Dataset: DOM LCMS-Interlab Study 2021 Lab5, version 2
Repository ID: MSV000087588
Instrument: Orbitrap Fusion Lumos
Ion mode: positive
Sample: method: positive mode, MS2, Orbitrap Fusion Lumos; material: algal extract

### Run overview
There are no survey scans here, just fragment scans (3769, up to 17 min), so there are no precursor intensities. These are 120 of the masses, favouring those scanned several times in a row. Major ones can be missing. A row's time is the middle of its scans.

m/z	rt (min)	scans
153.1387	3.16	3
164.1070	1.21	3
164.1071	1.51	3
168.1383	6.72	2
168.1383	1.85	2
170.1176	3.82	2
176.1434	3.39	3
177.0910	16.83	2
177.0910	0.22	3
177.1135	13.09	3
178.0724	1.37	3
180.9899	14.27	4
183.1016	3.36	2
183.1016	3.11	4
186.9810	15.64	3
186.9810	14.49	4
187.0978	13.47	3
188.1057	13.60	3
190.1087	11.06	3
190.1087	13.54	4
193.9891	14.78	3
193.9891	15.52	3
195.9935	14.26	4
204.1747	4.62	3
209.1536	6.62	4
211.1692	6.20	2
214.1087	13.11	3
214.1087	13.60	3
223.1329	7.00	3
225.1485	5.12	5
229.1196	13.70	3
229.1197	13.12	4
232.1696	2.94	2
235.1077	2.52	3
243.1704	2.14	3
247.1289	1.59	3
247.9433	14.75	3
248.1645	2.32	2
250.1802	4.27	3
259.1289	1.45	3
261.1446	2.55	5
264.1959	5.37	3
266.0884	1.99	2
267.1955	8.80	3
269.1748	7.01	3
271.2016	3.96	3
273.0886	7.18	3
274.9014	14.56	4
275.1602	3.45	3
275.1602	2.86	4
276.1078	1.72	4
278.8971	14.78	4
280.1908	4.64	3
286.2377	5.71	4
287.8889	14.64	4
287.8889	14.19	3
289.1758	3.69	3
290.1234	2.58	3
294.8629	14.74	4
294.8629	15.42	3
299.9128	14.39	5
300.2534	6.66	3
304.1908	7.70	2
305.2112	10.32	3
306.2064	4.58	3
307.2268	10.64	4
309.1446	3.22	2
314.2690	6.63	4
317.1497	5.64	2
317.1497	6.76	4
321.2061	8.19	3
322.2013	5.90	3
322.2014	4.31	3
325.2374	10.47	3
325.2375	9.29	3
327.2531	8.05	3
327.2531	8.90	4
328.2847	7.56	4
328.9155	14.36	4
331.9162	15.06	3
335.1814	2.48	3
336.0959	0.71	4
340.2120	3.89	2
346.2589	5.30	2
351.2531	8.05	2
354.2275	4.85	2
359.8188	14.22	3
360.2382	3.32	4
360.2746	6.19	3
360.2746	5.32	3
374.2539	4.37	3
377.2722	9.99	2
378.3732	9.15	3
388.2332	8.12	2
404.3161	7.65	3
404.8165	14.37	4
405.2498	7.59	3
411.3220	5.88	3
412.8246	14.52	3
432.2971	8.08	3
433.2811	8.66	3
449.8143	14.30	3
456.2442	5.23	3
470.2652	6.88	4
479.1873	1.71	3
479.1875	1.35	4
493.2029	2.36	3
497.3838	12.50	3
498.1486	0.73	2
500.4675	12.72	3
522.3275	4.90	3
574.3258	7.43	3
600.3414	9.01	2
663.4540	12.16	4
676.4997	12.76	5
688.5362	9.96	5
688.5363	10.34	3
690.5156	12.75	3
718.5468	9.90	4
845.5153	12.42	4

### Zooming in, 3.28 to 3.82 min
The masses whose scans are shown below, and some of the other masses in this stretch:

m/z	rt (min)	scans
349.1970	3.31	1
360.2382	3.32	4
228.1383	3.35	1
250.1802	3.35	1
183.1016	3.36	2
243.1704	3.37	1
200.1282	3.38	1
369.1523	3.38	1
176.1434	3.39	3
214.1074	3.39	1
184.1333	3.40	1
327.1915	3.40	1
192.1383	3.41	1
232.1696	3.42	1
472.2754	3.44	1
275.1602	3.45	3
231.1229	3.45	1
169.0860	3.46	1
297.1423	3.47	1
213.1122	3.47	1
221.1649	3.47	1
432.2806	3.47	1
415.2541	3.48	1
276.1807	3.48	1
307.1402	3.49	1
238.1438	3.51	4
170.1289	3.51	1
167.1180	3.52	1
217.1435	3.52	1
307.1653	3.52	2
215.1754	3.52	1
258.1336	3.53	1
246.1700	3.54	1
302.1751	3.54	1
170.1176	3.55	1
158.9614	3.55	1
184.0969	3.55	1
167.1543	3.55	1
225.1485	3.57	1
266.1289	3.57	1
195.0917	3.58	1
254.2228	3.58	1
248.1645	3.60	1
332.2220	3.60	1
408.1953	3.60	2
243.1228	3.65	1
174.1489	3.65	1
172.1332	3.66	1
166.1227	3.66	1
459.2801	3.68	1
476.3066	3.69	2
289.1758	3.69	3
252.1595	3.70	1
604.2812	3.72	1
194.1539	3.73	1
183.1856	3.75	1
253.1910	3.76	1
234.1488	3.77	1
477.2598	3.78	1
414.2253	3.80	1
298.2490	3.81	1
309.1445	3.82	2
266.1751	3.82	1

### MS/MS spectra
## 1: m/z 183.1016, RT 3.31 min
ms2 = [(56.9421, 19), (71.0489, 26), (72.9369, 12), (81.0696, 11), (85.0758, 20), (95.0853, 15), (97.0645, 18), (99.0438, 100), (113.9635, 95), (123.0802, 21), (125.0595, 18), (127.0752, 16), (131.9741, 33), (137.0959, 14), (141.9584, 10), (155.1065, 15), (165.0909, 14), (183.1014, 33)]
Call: Ion C10H15O3+, likely [M+H]+ of C10H14O3; structure open.
Annotated peaks:
71.0489 C4H7O+
81.0696 C6H9+
95.0853 C7H11+ (C3H4O3 lost)
97.0645 C6H9O+ (C4H6O2 lost)
99.0438 C5H7O2+ (C5H8O lost)
123.0802 C8H11O+ (C2H4O2 lost)
125.0595 C7H9O2+ (C3H6O lost)
127.0752 C7H11O2+ (C3H4O lost)
137.0959 C9H13O+ (CH2O2 lost)
155.1065 C9H15O2+ (CO lost)
165.0909 C10H13O2+ (H2O lost)
183.1014 C10H15O3+ (precursor)

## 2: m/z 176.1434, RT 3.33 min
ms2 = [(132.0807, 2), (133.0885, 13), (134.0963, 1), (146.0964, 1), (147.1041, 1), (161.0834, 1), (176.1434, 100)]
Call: The ion is C12H18N+.
Annotated peaks:
132.0807 C9H10N+ (C3H8 lost)
134.0963 C9H12N+ (C3H6 lost)
146.0964 C10H12N+ (C2H6 lost)
176.1434 C12H18N+ (precursor)

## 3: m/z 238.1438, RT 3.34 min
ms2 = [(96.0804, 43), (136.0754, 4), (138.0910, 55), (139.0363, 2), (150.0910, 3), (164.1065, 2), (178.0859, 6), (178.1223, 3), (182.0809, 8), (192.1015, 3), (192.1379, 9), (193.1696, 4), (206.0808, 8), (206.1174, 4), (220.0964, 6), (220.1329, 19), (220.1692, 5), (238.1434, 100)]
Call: The ion is C13H20NO3+.
Annotated peaks:
96.0804 C6H10N+
136.0754 C8H10NO+
138.0910 C8H12NO+
150.0910 C9H12NO+ (C4H8O2 lost)
164.1065 C10H14NO+ (C3H6O2 lost)
178.0859 C10H12NO2+ (C3H8O lost)
178.1223 C11H16NO+ (C2H4O2 lost)
182.0809 C9H12NO3+ (C4H8 lost)
192.1015 C11H14NO2+ (C2H6O lost)
192.1379 C12H18NO+ (CH2O2 lost)
206.1174 C12H16NO2+ (CH4O lost)
220.1329 C13H18NO2+ (H2O lost)
238.1434 C13H20NO3+ (precursor)

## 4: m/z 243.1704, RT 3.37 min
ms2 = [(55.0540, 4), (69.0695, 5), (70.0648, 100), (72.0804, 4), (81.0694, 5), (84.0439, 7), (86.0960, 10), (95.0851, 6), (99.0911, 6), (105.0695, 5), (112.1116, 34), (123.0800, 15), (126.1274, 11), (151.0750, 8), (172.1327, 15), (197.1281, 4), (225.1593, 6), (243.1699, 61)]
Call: Ion C12H23N2O3+, likely [M+H]+ of C12H22N2O3; structure open. Likely class: Carboxylic acids and derivatives.
Annotated peaks:
55.0540 C4H7+
69.0695 C5H9+
70.0648 C4H8N+
72.0804 C4H10N+
81.0694 C6H9+
84.0439 C4H6NO+
86.0960 C5H12N+
95.0851 C7H11+
99.0911 C5H11N2+
105.0695 C8H9+
112.1116 C7H14N+
123.0800 C8H11O+
126.1274 C8H16N+
151.0750 C9H11O2+
172.1327 C9H18NO2+ (C3H5NO lost)
197.1281 C10H17N2O2+ (C2H6O lost)
225.1593 C12H21N2O2+ (H2O lost)
243.1699 C12H23N2O3+ (precursor)

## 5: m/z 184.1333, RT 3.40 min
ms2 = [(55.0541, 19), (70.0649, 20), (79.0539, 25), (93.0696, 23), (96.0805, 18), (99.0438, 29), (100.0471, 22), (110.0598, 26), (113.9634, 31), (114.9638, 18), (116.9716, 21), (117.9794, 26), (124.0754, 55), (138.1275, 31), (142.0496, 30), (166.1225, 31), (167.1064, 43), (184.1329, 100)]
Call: The ion is C10H18NO2+.
Annotated peaks:
55.0541 C4H7+
70.0649 C4H8N+
79.0539 C6H7+
93.0696 C7H9+ (C3H9NO2 lost)
96.0805 C6H10N+ (C4H8O2 lost)
99.0438 C5H7O2+ (C5H11N lost)
110.0598 C6H8NO+ (C4H10O lost)
124.0754 C7H10NO+ (C3H8O lost)
138.1275 C9H16N+ (CH2O2 lost)
166.1225 C10H16NO+ (H2O lost)
167.1064 C10H15O2+ (NH3 lost)
184.1329 C10H18NO2+ (precursor)

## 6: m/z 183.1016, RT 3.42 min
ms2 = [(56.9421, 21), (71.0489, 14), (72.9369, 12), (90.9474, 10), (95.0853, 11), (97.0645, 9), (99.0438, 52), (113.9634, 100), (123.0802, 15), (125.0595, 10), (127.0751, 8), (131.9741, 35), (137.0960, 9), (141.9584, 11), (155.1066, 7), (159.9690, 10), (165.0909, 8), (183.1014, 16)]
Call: Ion C10H15O3+, likely [M+H]+ of C10H14O3; structure open. Much of the strong signal is not assigned to this ion.

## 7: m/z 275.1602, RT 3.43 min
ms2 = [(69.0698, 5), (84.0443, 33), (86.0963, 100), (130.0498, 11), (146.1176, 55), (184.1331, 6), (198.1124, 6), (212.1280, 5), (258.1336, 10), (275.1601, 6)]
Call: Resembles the [M+H]+ spectrum of gamma-Glutamylleucine (CC(C)CC(NC(=O)CCC(N)C(=O)O)C(=O)O, m/z 261.1445); the precursor differs by +CH2. Formula C12H22N2O5, [M+H]+. Probably one more CH2 (methylated form or homolog); the site is not known.
Annotated peaks:
84.0443 C4H6NO+
86.0963 C5H12N+
130.0498 C5H8NO3+
146.1176 C7H16NO2+
184.1331 C10H18NO2+ (C2H5NO3 lost)
198.1124 C10H16NO3+ (C2H7NO2 lost)
212.1280 C11H18NO3+ (CH5NO2 lost)
258.1336 C12H20NO5+ (NH3 lost)
275.1601 C12H23N2O5+ (precursor)

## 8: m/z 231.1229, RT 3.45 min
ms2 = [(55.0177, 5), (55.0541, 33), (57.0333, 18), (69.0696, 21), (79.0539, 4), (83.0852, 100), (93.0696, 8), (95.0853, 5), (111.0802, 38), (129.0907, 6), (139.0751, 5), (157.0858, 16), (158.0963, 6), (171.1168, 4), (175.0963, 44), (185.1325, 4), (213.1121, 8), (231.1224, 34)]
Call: The ion is C11H19O5+.
Ranked candidates for C11H18O5 [M+H]+:
8-(oxiran-2-ylmethoxy)-8-oxooctanoic acid, O=C(O)CCCCCCC(=O)OCC1CO1: 0.26
none of these: 0.74
Annotated peaks:
55.0177 C3H3O+
55.0541 C4H7+
57.0333 C3H5O+
69.0696 C5H9+
79.0539 C6H7+
83.0852 C6H11+
93.0696 C7H9+
95.0853 C7H11+
111.0802 C7H11O+
129.0907 C7H13O2+
139.0751 C8H11O2+ (C3H8O3 lost)
157.0858 C8H13O3+ (C3H6O2 lost)
175.0963 C8H15O4+ (C3H4O lost)
213.1121 C11H17O4+ (H2O lost)
231.1224 C11H19O5+ (precursor)

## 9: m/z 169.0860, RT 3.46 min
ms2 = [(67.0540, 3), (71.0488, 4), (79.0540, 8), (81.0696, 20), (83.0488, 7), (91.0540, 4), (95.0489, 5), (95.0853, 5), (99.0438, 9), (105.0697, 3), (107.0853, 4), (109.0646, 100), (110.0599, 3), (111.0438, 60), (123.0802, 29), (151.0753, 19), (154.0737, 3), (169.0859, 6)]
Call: Ion C9H13O3+, likely [M+H]+ of C9H12O3; structure open.
Ranked candidates for C9H12O3 [M+H]+:
3-methyl-2-(3-oxobutyl)-2H-furan-5-one, CC(=O)CCC1OC(=O)C=C1C: 0.13
3,5-dimethyl-5-(2-oxopropyl)furan-2-one, CC(=O)CC1(C)C=C(C)C(=O)O1: 0.05
CC(=O)CCC1=C(C)COC1=O (in silico): 0.04
none of these: 0.78
Annotated peaks:
71.0488 C4H7O+ (C5H6O2 lost)
79.0540 C6H7+ (C3H6O3 lost)
81.0696 C6H9+ (C3H4O3 lost)
83.0488 C5H7O+ (C4H6O2 lost)
95.0489 C6H7O+ (C3H6O2 lost)
95.0853 C7H11+ (C2H2O3 lost)
99.0438 C5H7O2+ (C4H6O lost)
107.0853 C8H11+ (CH2O3 lost)
109.0646 C7H9O+ (C2H4O2 lost)
111.0438 C6H7O2+ (C3H6O lost)
123.0802 C8H11O+ (CH2O2 lost)
151.0753 C9H11O2+ (H2O lost)
169.0859 C9H13O3+ (precursor)

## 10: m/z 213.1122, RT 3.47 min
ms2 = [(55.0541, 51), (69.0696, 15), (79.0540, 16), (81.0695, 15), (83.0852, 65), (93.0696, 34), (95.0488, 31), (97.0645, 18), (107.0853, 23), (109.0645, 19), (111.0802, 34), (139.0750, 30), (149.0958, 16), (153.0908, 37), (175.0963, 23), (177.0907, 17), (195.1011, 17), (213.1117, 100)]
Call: The ion is best explained as C11H17O4+.
Annotated peaks:
55.0541 C4H7+
69.0696 C5H9+
79.0540 C6H7+
81.0695 C6H9+
83.0852 C6H11+
93.0696 C7H9+
95.0488 C6H7O+
97.0645 C6H9O+
107.0853 C8H11+
109.0645 C7H9O+
111.0802 C7H11O+
139.0750 C8H11O2+ (C3H6O2 lost)
149.0958 C10H13O+ (CH2O2 + H2O lost)
153.0908 C9H13O2+ (C2H4O2 lost)
175.0963 C8H15O4+ (C3H2 lost)
177.0907 C11H13O2+ (2 H2O lost)
195.1011 C11H15O3+ (H2O lost)
213.1117 C11H17O4+ (precursor)

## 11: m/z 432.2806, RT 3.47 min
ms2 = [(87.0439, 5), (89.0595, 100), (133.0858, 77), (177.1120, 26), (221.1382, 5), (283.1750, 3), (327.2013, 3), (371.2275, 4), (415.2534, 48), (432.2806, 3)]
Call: [M+NH4]+ of C18H38O10, probably Nonaethylene glycol, OCCOCCOCCOCCOCCOCCOCCOCCOCCO. Likely class: Organooxygen compounds.
Ranked candidates for C18H38O10 [M+NH4]+:
Nonaethylene glycol, OCCOCCOCCOCCOCCOCCOCCOCCOCCO: 0.88
none of these: 0.12
Annotated peaks:
87.0439 C4H7O2+
89.0595 C4H9O2+
133.0858 C6H13O3+
177.1120 C8H17O4+
221.1382 C10H21O5+
415.2534 C18H39O10+ (NH3 lost)
432.2806 C18H42NO10+ (precursor)

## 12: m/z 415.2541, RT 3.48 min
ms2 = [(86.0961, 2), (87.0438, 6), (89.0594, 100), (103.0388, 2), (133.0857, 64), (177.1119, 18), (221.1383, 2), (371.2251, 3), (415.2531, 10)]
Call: Comes out with scan 11, and the two masses fit one molecule, C18H38O10, as [M+NH4]+ there and [M+H]+ here. [M+H]+ of C18H38O10. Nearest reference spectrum Nonaethylene glycol, O(CCOCCOCCOCCO)CCOCCOCCOCCOCCO; the fit is partial, so an isomer is as likely. Compound class: Organooxygen compounds.
Annotated peaks:
87.0438 C4H7O2+
89.0594 C4H9O2+
133.0857 C6H13O3+
177.1119 C8H17O4+
221.1383 C10H21O5+
415.2531 C18H39O10+ (precursor)

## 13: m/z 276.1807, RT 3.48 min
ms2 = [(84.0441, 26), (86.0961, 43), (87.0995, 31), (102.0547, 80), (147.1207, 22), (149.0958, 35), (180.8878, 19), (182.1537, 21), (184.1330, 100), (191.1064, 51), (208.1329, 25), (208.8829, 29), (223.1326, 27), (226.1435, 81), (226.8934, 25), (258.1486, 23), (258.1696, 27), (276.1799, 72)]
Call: Ion C13H26NO5+, likely [M+H]+ of C13H25NO5; structure open.
Annotated peaks:
84.0441 C4H6NO+
86.0961 C5H12N+
102.0547 C4H8NO2+
149.0958 C10H13O+
182.1537 C11H20NO+ (C2H6O4 lost)
184.1330 C10H18NO2+ (C3H8O3 lost)
191.1064 C12H15O2+
208.1329 C12H18NO2+
223.1326 C13H19O3+ (2 H2O + NH3 lost)
226.1435 C12H20NO3+
258.1696 C13H24NO4+ (H2O lost)
276.1799 C13H26NO5+ (precursor)

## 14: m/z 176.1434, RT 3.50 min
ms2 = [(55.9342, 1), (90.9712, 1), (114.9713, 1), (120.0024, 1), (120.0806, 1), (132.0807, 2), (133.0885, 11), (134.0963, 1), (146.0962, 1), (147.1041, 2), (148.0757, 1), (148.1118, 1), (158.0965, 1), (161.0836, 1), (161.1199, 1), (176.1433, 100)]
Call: The ion is C12H18N+.
Annotated peaks:
120.0806 C8H10N+ (C4H8 lost)
132.0807 C9H10N+ (C3H8 lost)
134.0963 C9H12N+ (C3H6 lost)
146.0962 C10H12N+ (C2H6 lost)
147.1041 C10H13N+•
148.1118 C10H14N+ (C2H4 lost)
176.1433 C12H18N+ (precursor)

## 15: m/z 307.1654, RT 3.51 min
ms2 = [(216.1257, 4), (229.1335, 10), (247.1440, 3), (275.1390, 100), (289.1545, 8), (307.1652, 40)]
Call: Ion C16H23N2O4+, likely [M+H]+ of C16H22N2O4; structure open.
Annotated peaks:
229.1335 C14H17N2O+ (C2H6O3 lost)
275.1390 C15H19N2O3+ (CH4O lost)
289.1545 C16H21N2O3+ (H2O lost)
307.1652 C16H23N2O4+ (precursor)

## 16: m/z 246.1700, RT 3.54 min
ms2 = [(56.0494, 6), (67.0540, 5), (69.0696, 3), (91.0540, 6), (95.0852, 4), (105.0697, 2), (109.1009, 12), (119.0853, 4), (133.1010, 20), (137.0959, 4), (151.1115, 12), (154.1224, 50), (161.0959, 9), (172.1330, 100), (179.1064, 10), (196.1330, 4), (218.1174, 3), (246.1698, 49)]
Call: The ion is C12H24NO4+.
Annotated peaks:
56.0494 C3H6N+
67.0540 C5H7+
91.0540 C7H7+
109.1009 C8H13+
133.1010 C10H13+
137.0959 C9H13O+
151.1115 C10H15O+
154.1224 C9H16NO+ (C3H8O3 lost)
161.0959 C11H13O+
172.1330 C9H18NO2+ (C3H6O2 lost)
179.1064 C11H15O2+
246.1698 C12H24NO4+ (precursor)

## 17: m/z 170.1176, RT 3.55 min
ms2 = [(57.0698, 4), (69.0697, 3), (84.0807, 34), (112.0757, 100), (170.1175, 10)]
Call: The ion is C9H16NO2+.
Annotated peaks:
84.0807 C5H10N+ (C4H6O2 lost)
112.0757 C6H10NO+ (C3H6O lost)
170.1175 C9H16NO2+ (precursor)

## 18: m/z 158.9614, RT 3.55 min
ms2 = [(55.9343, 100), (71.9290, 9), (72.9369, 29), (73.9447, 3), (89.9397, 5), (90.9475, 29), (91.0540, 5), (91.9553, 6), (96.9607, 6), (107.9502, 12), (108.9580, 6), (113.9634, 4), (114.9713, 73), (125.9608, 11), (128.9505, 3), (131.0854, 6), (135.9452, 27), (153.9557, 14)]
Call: Reads as salt cluster ion.

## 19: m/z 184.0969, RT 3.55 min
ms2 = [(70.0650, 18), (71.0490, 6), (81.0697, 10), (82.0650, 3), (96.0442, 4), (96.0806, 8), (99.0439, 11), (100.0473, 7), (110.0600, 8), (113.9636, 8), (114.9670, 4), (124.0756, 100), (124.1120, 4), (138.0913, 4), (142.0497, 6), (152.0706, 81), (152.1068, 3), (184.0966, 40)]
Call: Ion C9H14NO3+, likely [M+H]+ of C9H13NO3; structure open.
Annotated peaks:
70.0650 C4H8N+
71.0490 C4H7O+
81.0697 C6H9+
96.0442 C5H6NO+ (C4H8O2 lost)
96.0806 C6H10N+ (C3H4O3 lost)
99.0439 C5H7O2+ (C4H7NO lost)
110.0600 C6H8NO+ (C3H6O2 lost)
124.0756 C7H10NO+ (C2H4O2 lost)
138.0913 C8H12NO+ (CH2O2 lost)
142.0497 C6H8NO3+ (C3H6 lost)
152.0706 C8H10NO2+ (CH4O lost)
184.0966 C9H14NO3+ (precursor)

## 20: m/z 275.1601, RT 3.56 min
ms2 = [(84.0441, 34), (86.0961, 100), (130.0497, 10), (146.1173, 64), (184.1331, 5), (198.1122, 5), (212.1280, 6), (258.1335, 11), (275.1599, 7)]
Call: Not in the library, but it fragments like gamma-Glutamylleucine (CC(C)CC(NC(=O)CCC(N)C(=O)O)C(=O)O) offset by +14.0157 = +CH2. Likely C12H22N2O5, observed as [M+H]+. Suggests one more CH2 (methylated form or homolog).
Annotated peaks:
84.0441 C4H6NO+
86.0961 C5H12N+
130.0497 C5H8NO3+
146.1173 C7H16NO2+
184.1331 C10H18NO2+ (C2H5NO3 lost)
198.1122 C10H16NO3+ (C2H7NO2 lost)
212.1280 C11H18NO3+ (CH5NO2 lost)
258.1335 C12H20NO5+ (NH3 lost)
275.1599 C12H23N2O5+ (precursor)

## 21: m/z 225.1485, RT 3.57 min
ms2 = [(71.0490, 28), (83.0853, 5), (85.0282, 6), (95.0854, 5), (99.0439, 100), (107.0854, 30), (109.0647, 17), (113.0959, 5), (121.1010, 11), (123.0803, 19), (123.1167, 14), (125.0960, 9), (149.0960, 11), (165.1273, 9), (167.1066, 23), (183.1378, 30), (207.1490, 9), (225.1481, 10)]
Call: The ion is C13H21O3+.
Annotated peaks:
71.0490 C4H7O+
83.0853 C6H11+
85.0282 C4H5O2+
95.0854 C7H11+
99.0439 C5H7O2+
107.0854 C8H11+
109.0647 C7H9O+
113.0959 C7H13O+
121.1010 C9H13+
123.0803 C8H11O+
123.1167 C9H15+
125.0960 C8H13O+
149.0960 C10H13O+ (C3H8O2 lost)
165.1273 C11H17O+ (C2H4O2 lost)
167.1066 C10H15O2+ (C3H6O lost)
183.1378 C11H19O2+ (C2H2O lost)
225.1481 C13H21O3+ (precursor)

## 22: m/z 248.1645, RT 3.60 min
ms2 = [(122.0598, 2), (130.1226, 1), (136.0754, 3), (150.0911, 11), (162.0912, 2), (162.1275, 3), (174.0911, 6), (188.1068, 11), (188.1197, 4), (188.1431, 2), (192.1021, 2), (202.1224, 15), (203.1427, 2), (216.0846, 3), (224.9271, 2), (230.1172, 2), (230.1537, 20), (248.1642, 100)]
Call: Ion C15H22NO2+, likely [M+H]+ of C15H21NO2; structure open.
Annotated peaks:
122.0598 C7H8NO+
130.1226 C7H16NO+
136.0754 C8H10NO+
150.0911 C9H12NO+ (C6H10O lost)
162.0912 C10H12NO+ (C5H10O lost)
162.1275 C11H16N+ (C4H6O2 lost)
174.0911 C11H12NO+ (C4H10O lost)
188.1068 C12H14NO+ (C3H8O lost)
188.1197 C13H16O+•
188.1431 C13H18N+ (C2H4O2 lost)
192.1021 C11H14NO2+ (C4H8 lost)
202.1224 C13H16NO+ (C2H6O lost)
203.1427 C14H19O+ (CH3NO lost)
230.1537 C15H20NO+ (H2O lost)
248.1642 C15H22NO2+ (precursor)

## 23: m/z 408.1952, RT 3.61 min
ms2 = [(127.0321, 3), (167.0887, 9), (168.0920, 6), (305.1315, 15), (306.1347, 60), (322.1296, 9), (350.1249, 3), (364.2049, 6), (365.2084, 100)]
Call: Tentative composition C20H30N3O4S+. A better scan would help confirm this. Much of the strong signal is not assigned to this ion.

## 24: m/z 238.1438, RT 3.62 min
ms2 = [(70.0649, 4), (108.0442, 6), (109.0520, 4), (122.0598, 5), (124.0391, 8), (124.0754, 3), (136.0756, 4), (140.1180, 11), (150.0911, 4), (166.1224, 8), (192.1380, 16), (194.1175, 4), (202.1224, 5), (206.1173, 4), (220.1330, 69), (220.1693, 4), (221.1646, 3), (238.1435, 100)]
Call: Ion C13H20NO3+, likely [M+H]+ of C13H19NO3; structure open.
Annotated peaks:
70.0649 C4H8N+
108.0442 C6H6NO+
122.0598 C7H8NO+
124.0391 C6H6NO2+
124.0754 C7H10NO+
136.0756 C8H10NO+
150.0911 C9H12NO+ (C4H8O2 lost)
166.1224 C10H16NO+ (C3H4O2 lost)
192.1380 C12H18NO+ (CH2O2 lost)
194.1175 C11H16NO2+ (C2H4O lost)
202.1224 C13H16NO+ (2 H2O lost)
206.1173 C12H16NO2+ (CH4O lost)
220.1330 C13H18NO2+ (H2O lost)
238.1435 C13H20NO3+ (precursor)

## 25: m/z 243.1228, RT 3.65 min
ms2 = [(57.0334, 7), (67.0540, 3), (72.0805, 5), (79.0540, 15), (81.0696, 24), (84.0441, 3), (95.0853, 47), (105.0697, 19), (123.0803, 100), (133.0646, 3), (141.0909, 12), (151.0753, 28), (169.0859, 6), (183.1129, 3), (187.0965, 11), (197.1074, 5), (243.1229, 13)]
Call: The ion is C12H19O5+.
Annotated peaks:
57.0334 C3H5O+
79.0540 C6H7+
81.0696 C6H9+
95.0853 C7H11+
105.0697 C8H9+
123.0803 C8H11O+
141.0909 C8H13O2+
151.0753 C9H11O2+ (C3H8O3 lost)
169.0859 C9H13O3+ (C3H6O2 lost)
187.0965 C9H15O4+ (C3H4O lost)
243.1229 C12H19O5+ (precursor)

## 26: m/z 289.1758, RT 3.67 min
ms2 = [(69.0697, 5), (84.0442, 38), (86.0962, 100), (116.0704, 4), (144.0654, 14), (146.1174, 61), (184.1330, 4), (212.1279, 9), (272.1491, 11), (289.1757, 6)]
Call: Ion C13H25N2O5+, likely [M+H]+ of C13H24N2O5; structure open. Likely class: Carboxylic acids and derivatives.
Ranked candidates for C13H24N2O5 [M+H]+:
COC(=O)C(N)CCC(=O)NC(CC(C)C)C(=O)OC (in silico): 0.13
none of these: 0.87
Annotated peaks:
69.0697 C5H9+
84.0442 C4H6NO+
86.0962 C5H12N+
144.0654 C6H10NO3+
146.1174 C7H16NO2+
212.1279 C11H18NO3+ (C2H7NO2 lost)
272.1491 C13H22NO5+ (NH3 lost)
289.1757 C13H25N2O5+ (precursor)

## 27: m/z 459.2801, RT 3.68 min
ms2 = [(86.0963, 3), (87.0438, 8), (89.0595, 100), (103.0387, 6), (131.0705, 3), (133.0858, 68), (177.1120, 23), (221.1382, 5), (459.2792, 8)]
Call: decaethylene glycol, OCCOCCOCCOCCOCCOCCOCCOCCOCCOCCO; C20H42O11, [M+H]+. No standard was run. Likely class: Organooxygen compounds.
Ranked candidates for C20H42O11 [M+H]+:
decaethylene glycol, OCCOCCOCCOCCOCCOCCOCCOCCOCCOCCO: 0.91
none of these: 0.09
Annotated peaks:
87.0438 C4H7O2+
89.0595 C4H9O2+
103.0387 C4H7O3+
133.0858 C6H13O3+
177.1120 C8H17O4+
221.1382 C10H21O5+
459.2792 C20H43O11+ (precursor)

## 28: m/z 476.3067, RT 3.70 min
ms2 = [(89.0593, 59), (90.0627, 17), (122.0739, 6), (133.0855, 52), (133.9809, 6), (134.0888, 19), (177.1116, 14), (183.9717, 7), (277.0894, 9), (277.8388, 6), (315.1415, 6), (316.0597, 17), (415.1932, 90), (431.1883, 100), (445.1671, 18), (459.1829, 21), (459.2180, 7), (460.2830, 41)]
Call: Comes out with scan 27, and together they fit one molecule, C20H42O11, as [M+H]+ there and [M+NH4]+ here. The ion is then C20H46NO11+.

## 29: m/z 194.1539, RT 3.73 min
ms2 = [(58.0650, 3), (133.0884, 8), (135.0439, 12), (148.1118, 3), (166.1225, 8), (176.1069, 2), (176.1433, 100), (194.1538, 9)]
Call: The ion is C12H20NO+. Likely class: Pyridines and derivatives.
Annotated peaks:
166.1225 C10H16NO+ (C2H4 lost)
176.1433 C12H18N+ (H2O lost)
194.1538 C12H20NO+ (precursor)

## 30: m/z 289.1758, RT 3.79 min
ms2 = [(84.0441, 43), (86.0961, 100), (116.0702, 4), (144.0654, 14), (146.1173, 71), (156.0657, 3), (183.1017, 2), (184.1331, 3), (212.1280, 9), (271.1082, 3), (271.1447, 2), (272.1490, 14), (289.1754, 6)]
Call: Ion C13H25N2O5+, likely [M+H]+ of C13H24N2O5; structure open. Likely class: Carboxylic acids and derivatives.
Ranked candidates for C13H24N2O5 [M+H]+:
COC(=O)C(N)CCC(=O)NC(CC(C)C)C(=O)OC (in silico): 0.13
none of these: 0.87
Annotated peaks:
84.0441 C4H6NO+
86.0961 C5H12N+
144.0654 C6H10NO3+
146.1173 C7H16NO2+
212.1280 C11H18NO3+ (C2H7NO2 lost)
272.1490 C13H22NO5+ (NH3 lost)
289.1754 C13H25N2O5+ (precursor)

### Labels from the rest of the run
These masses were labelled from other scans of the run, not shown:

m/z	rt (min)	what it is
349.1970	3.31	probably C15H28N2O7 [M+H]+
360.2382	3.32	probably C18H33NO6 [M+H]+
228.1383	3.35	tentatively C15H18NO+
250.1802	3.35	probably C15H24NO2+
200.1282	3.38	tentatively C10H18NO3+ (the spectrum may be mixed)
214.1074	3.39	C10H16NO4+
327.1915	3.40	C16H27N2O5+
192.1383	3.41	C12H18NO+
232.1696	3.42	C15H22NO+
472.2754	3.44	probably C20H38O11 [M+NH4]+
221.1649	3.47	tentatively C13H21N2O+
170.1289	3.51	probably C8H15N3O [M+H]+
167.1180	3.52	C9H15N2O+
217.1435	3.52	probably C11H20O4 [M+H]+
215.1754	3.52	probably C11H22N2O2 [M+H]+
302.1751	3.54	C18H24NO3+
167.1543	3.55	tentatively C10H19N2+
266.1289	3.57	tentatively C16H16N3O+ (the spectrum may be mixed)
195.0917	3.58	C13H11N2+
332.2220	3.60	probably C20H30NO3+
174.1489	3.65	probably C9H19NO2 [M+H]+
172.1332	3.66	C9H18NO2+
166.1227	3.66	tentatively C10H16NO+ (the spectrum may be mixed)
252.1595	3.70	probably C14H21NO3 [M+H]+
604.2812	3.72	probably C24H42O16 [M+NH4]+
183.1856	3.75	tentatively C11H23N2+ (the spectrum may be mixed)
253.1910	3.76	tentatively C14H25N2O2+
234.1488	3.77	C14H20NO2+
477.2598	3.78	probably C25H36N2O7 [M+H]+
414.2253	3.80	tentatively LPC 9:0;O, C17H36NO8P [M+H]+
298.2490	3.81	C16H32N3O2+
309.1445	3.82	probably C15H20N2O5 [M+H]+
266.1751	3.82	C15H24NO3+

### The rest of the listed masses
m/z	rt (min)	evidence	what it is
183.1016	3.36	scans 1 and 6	probably C10H14O3 [M+H]+
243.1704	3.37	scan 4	probably C12H22N2O3 [M+H]+
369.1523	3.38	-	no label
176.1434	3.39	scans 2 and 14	C12H18N+
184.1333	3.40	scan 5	C10H18NO2+
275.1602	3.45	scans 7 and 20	probably C12H22N2O5 [M+H]+
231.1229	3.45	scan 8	C11H19O5+
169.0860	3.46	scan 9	probably C9H12O3 [M+H]+
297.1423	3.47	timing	probably [M+Na]+ of the molecule that gives 275.1602 (C12H22N2O5)
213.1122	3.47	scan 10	C11H17O4+
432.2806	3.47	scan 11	likely Nonaethylene glycol, C18H38O10 [M+NH4]+, usually a lab contaminant
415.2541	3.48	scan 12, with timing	probably [M+H]+ of the molecule that gives 432.2806 (likely Nonaethylene glycol), usually a lab contaminant
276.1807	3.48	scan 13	probably C13H25NO5 [M+H]+
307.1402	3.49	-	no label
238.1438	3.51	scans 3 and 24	probably C13H19NO3 [M+H]+
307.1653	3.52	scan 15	probably C16H22N2O4 [M+H]+
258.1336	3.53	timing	probably [M+H-NH3]+ of the molecule that gives 275.1602 (C12H22N2O5)
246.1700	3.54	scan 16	C12H24NO4+
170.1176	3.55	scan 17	C9H16NO2+
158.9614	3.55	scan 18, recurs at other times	probably a salt cluster ion (perhaps background, or a peak's tail)
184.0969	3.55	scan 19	probably C9H13NO3 [M+H]+
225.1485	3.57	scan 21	C13H21O3+
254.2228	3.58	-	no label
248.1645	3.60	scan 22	probably C15H21NO2 [M+H]+
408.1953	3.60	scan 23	tentatively C20H30N3O4S+ (the spectrum may be mixed)
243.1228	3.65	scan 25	C12H19O5+
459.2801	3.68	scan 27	decaethylene glycol, C20H42O11 [M+H]+, usually a lab contaminant
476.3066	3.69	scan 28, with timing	probably [M+NH4]+ of the molecule that gives 459.2801 (decaethylene glycol), usually a lab contaminant
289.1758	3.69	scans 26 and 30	probably C13H24N2O5 [M+H]+
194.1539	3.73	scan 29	C12H20NO+

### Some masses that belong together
- At 3.45 min, 3 masses probably come from one molecule, C12H22N2O5: 275.1602 [M+H]+, 297.1423 [M+Na]+ and 258.1336 [M+H-NH3]+.
- At 3.47 min, 2 masses probably come from one molecule, likely Nonaethylene glycol (C18H38O10), usually a lab contaminant: 432.2806 [M+NH4]+ and 415.2541 [M+H]+.
- At 3.68 min, 2 masses probably come from one molecule, decaethylene glycol (C20H42O11), usually a lab contaminant: 459.2801 [M+H]+ and 476.3066 [M+NH4]+.